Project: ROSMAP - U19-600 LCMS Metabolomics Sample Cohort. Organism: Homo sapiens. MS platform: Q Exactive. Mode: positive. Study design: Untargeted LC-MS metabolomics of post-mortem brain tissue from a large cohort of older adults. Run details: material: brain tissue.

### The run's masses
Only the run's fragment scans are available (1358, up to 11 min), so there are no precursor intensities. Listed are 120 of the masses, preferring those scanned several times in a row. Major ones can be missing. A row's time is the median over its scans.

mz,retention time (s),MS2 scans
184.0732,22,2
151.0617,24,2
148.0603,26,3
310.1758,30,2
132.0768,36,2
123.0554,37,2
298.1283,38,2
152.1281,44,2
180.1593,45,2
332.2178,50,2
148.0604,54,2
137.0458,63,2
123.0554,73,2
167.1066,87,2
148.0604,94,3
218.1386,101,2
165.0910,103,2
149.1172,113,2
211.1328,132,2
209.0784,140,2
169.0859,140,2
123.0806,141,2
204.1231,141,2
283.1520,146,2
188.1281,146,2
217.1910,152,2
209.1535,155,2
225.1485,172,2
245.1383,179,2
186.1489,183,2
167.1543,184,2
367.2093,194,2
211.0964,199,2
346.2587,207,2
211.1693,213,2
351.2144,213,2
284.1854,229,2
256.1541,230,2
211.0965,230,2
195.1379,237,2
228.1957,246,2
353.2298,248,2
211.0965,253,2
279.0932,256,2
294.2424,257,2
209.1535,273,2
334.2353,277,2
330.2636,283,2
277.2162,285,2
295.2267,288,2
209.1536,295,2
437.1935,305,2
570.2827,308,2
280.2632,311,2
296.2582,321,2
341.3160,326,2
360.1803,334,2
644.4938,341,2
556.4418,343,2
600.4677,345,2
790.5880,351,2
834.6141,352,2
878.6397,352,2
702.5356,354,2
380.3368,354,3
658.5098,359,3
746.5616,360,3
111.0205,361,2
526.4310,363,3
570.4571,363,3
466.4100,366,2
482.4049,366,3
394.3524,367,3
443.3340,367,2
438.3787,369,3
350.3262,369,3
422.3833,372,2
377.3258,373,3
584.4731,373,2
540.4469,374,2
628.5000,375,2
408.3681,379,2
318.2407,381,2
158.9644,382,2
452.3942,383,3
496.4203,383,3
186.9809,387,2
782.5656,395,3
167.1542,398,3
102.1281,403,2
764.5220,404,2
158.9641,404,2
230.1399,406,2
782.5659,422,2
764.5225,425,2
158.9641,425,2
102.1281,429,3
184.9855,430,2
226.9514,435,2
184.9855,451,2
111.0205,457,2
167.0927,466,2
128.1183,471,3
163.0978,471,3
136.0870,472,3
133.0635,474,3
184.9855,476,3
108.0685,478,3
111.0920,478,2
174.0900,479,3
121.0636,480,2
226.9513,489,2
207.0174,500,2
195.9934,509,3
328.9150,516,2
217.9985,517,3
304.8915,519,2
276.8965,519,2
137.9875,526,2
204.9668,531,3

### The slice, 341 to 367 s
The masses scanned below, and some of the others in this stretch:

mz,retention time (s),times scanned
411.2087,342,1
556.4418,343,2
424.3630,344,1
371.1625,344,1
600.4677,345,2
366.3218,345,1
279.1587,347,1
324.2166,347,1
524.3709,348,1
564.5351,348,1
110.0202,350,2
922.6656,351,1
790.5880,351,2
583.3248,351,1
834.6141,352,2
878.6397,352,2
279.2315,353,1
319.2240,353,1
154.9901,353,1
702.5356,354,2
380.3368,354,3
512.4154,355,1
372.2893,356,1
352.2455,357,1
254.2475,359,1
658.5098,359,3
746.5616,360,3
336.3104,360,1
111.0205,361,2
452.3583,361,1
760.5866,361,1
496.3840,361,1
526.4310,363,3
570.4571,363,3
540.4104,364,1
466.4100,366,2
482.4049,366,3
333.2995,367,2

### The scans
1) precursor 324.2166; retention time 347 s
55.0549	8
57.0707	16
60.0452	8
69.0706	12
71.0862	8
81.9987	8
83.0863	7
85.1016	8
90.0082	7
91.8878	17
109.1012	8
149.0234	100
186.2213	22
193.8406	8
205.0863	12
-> Ion formula C18H30NO4+; adduct and structure open. A better scan would help confirm this. (p = 0.98)

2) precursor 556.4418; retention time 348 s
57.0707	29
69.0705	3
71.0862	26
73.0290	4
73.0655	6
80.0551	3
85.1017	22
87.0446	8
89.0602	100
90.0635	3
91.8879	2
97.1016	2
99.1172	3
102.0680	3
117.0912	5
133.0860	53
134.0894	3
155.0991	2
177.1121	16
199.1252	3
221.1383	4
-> Assigned ions: 133.0860 C6H13O3+, 89.0602 C4H9O2+, 71.0862 C5H11+, 57.0707 C4H9+. [M+NH4]+ of C28H58O9; probably Octaethylene glycol monododecyl ether, CCCCCCCCCCCCOCCOCCOCCOCCOCCOCCOCCOCCO or a near isomer. (p = 0.74)

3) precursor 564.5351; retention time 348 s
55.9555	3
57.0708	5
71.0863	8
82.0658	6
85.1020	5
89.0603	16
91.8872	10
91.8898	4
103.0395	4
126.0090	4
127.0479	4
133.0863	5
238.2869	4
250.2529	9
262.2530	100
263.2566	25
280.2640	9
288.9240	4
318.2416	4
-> Fragment formulas: 280.2640 C18H34NO+, 262.2530 C18H32N+, 250.2529 C17H32N+, 71.0863 C5H11+. A weak lead: Cer 36:2;O2, C36H69NO3, [M+H]+. (p = 0.50)

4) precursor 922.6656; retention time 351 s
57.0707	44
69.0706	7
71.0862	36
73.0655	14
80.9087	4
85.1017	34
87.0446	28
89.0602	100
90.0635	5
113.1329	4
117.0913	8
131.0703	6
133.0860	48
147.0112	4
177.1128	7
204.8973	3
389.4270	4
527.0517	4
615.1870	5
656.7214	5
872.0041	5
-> Fragments: 133.0860 C6H13O3+, 89.0602 C4H9O2+, 57.0707 C4H9+. Tentatively CCCCCCCCCCCCCOCCOCCOCCOCCOCCOCCOCCOCCOCCOCCOCCOCCOCCOCCOCCOCCO or a related isomer (C45H92O17, [M+NH4]+). (p = 0.51).
Ranked candidates for C45H92O17 [M+NH4]+:
CCCCCCCCCCCCCOCCOCCOCCOCCOCCOCCOCCOCCOCCOCCOCCOCCOCCOCCOCCOCCO: 33%
CC(C)CCCCCCCCCCOCCOCCOCCOCCOCCOCCOCCOCCOCCOCCOCCOCCOCCOCCOCCOCCO: 9%
not listed: 58%

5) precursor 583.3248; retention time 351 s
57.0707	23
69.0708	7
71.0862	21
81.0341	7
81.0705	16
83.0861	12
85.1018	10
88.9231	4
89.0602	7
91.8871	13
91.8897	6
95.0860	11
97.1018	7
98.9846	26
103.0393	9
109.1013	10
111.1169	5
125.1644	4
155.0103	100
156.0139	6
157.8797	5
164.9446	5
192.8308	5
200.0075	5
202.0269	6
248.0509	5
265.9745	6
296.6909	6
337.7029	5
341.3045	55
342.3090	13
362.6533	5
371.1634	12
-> Likely the lipid LPI 18:0 (C27H53O12P, [M+H-H2O]+). (p = 0.78)

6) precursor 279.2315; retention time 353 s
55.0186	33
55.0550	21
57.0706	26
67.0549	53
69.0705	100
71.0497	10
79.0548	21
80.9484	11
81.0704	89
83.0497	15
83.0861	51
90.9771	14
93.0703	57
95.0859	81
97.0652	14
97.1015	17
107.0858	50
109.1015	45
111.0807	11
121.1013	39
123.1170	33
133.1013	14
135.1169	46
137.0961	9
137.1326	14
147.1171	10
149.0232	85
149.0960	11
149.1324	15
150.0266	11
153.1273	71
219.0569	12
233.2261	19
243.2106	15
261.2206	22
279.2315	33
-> Losses from the precursor: H2O to 261.2206, 2 H2O to 243.2106, CH2O2 to 233.2261. Assigned product ions: 81.0704 C6H9+, 69.0705 C5H9+. A weak lead: FA 18:2;O, C18H32O3, [M+H-H2O]+. (p = 0.53)

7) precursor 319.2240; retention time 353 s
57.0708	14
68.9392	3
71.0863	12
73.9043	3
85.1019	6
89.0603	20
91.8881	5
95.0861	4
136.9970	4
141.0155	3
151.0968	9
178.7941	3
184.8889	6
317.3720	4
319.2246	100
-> Likely the lipid FA 18:2;O (C18H32O3, [M+Na]+). This ion alone may not settle the call. (p = 0.83)

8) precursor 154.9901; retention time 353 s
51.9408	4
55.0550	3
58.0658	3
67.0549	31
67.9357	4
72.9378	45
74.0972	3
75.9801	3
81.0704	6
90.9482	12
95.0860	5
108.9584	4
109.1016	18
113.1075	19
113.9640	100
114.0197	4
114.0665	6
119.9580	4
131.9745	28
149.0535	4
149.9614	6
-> Likely iron adduct ion: FeC4H7N2O+. (p = 0.94)

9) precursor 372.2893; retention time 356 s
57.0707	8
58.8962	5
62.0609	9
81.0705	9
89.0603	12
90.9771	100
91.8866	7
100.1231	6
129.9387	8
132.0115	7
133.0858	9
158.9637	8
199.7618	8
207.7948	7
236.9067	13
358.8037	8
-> Ion formula C24H38NO2+; adduct and structure open. A better scan would help confirm this. Some main peaks are unassigned, so the spectrum may be mixed.

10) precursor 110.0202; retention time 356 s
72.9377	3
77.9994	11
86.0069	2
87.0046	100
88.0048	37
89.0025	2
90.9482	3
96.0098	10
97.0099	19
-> Reads as inorganic or metal-containing ion. A better scan would help confirm this. (p = 0.89)

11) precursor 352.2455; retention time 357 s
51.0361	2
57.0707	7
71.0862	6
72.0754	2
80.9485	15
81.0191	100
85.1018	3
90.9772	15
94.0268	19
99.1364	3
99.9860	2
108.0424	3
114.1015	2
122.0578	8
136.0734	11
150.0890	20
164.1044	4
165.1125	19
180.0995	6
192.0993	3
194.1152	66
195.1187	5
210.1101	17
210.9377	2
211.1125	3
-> Fragment formulas: 210.1101 C9H17NNaO3+, 194.1152 C9H17NNaO2+, 165.1125 C7H17O4+, 150.0890 C7H13NNaO+, 136.0734 C6H11NNaO+, 94.0268 C3H5NNaO+. Likely formula C18H35NO4 ([M+Na]+, ion C18H35NNaO4+). (p = 0.76).
Ranked candidates for C18H35NO4 [M+Na]+:
CCCCCCCCC1OOC(CCCCCCCC(N)=O)O1 (in silico): 19%
not listed: 81%

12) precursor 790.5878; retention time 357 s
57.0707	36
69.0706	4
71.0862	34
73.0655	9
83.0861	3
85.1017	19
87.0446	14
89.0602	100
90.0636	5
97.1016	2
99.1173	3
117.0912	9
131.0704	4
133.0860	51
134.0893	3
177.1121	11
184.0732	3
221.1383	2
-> Fragment formulas: 133.0860 C6H13O3+, 89.0602 C4H9O2+, 87.0446 C4H7O2+, 85.1017 C6H13+, 71.0862 C5H11+, 57.0707 C4H9+. Likely formula C39H80O14 ([M+NH4]+, ion C39H84NO14+). (p = 0.90). Likely class: Organooxygen compounds.
Ranked candidates for C39H80O14 [M+NH4]+:
CCCCCCCCCCCCCOCCOCCOCCOCCOCCOCCOCCOCCOCCOCCOCCOCCOCCO: 26%
CC(C)CCCCCCCCCCOCCOCCOCCOCCOCCOCCOCCOCCOCCOCCOCCOCCOCCO: 5%
not listed: 69%

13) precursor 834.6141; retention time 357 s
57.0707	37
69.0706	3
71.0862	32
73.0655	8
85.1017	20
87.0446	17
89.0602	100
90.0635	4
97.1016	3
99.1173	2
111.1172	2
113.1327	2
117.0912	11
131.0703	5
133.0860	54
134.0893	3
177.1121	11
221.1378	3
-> Likely formula C41H84O15 ([M+NH4]+, ion C41H88NO15+). (p = 0.83).
Ranked candidates for C41H84O15 [M+NH4]+:
CCCCCCCCCCCCCOCCOCCOCCOCCOCCOCCOCCOCCOCCOCCOCCOCCOCCOCCO: 28%
CC(C)CCCCCCCCCCOCCOCCOCCOCCOCCOCCOCCOCCOCCOCCOCCOCCOCCOCCO: 6%
not listed: 66%

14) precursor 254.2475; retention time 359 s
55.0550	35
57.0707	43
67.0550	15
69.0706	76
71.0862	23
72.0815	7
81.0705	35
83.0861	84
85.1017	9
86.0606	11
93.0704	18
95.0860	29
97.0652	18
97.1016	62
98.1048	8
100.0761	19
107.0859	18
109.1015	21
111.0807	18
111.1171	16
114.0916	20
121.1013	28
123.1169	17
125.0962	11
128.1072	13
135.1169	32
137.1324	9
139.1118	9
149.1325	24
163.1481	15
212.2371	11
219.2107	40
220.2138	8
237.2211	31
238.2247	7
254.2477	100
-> Losses from the precursor: NH3 to 237.2211, H2O + NH3 to 219.2107, C2H2O to 212.2371. Fragments: 97.1016 C7H13+, 83.0861 C6H11+, 69.0706 C5H9+, 57.0707 C4H9+. Likely formula C16H31NO ([M+H]+, ion C16H32NO+). (p = 0.75) Likely class: Fatty Acyls.

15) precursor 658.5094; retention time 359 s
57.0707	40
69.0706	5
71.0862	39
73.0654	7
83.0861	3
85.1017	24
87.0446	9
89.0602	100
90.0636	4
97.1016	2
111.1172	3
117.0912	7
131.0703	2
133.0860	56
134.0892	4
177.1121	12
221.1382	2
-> Tentatively C13-Alcohol-10-ethoxylate, CCCCCCCCCCCCCOCCOCCOCCOCCOCCOCCOCCOCCOCCOCCO or a related isomer (C33H68O11, [M+NH4]+). (p = 0.53). Likely class: Organooxygen compounds.
Ranked candidates for C33H68O11 [M+NH4]+:
C13-Alcohol-10-ethoxylate, CCCCCCCCCCCCCOCCOCCOCCOCCOCCOCCOCCOCCOCCOCCO: 38%
CC(C)CCCCCCCCCCOCCOCCOCCOCCOCCOCCOCCOCCOCCOCCO: 4%
not listed: 58%

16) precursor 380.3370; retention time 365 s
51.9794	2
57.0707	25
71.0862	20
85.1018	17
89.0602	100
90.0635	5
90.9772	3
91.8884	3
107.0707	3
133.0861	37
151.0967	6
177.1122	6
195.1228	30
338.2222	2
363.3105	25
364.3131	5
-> Losses from the precursor: NH3 to 363.3105. Peaks explained: 363.3105 C20H43O5+, 195.1228 C8H19O5+. [M+NH4]+ of C20H42O5; probably 3,6,9,12-Tetraoxatetracosan-1-ol, CCCCCCCCCCCCOCCOCCOCCOCCO or a near isomer. (p = 0.79) Likely class: Organooxygen compounds.

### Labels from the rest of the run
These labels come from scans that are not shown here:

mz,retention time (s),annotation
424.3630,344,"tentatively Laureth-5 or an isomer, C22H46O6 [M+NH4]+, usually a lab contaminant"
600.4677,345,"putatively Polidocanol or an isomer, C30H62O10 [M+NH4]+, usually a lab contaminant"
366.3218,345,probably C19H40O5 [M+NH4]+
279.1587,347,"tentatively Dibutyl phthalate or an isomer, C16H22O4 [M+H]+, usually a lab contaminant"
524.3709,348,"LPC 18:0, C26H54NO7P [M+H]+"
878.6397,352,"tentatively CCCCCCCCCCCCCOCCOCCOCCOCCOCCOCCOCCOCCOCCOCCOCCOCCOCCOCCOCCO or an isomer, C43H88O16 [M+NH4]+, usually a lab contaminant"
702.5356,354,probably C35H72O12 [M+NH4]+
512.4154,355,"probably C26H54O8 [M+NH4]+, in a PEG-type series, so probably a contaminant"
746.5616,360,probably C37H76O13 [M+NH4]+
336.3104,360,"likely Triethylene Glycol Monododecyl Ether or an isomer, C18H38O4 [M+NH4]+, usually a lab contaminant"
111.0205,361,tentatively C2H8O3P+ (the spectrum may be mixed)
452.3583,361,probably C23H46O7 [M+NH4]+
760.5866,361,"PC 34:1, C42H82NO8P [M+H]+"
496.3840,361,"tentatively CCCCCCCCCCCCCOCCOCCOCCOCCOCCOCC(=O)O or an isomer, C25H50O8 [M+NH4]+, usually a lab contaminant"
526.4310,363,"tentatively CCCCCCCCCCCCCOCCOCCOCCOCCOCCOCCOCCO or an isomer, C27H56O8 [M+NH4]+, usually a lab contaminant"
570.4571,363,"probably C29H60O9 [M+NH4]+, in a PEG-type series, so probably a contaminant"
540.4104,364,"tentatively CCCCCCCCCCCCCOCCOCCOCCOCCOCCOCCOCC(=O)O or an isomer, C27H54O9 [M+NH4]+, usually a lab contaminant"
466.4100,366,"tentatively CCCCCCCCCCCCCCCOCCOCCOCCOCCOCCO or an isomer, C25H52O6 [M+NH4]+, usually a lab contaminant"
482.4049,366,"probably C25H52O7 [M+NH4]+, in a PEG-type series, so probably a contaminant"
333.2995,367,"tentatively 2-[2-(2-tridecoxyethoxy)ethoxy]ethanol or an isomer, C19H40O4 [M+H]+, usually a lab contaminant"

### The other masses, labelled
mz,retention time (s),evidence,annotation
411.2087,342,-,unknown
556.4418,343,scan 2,"likely Octaethylene glycol monododecyl ether or an isomer, C28H58O9 [M+NH4]+, usually a lab contaminant"
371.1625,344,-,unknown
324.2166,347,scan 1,probably C18H30NO4+
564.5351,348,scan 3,"tentatively Cer 36:2;O2, C36H69NO3 [M+H]+"
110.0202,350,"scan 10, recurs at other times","probably an inorganic or metal-containing ion (perhaps background, or a peak's tail)"
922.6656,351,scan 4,"tentatively CCCCCCCCCCCCCOCCOCCOCCOCCOCCOCCOCCOCCOCCOCCOCCOCCOCCOCCOCCOCCO or an isomer, C45H92O17 [M+NH4]+, usually a lab contaminant"
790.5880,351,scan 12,probably C39H80O14 [M+NH4]+
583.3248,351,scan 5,"likely LPI 18:0, C27H53O12P [M+H-H2O]+"
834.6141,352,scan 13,probably C41H84O15 [M+NH4]+
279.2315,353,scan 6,"tentatively FA 18:2;O, C18H32O3 [M+H-H2O]+"
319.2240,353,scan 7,"likely FA 18:2;O, C18H32O3 [M+Na]+"
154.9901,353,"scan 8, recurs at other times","probably an iron adduct ion (perhaps background, or a peak's tail)"
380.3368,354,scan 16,"likely 3,6,9,12-Tetraoxatetracosan-1-ol or an isomer, C20H42O5 [M+NH4]+, usually a lab contaminant"
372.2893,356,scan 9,probably C24H38NO2+ (the spectrum may be mixed)
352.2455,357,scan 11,probably C18H35NO4 [M+Na]+
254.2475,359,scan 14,probably C16H31NO [M+H]+
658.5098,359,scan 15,"tentatively C13-Alcohol-10-ethoxylate or an isomer, C33H68O11 [M+NH4]+, usually a lab contaminant"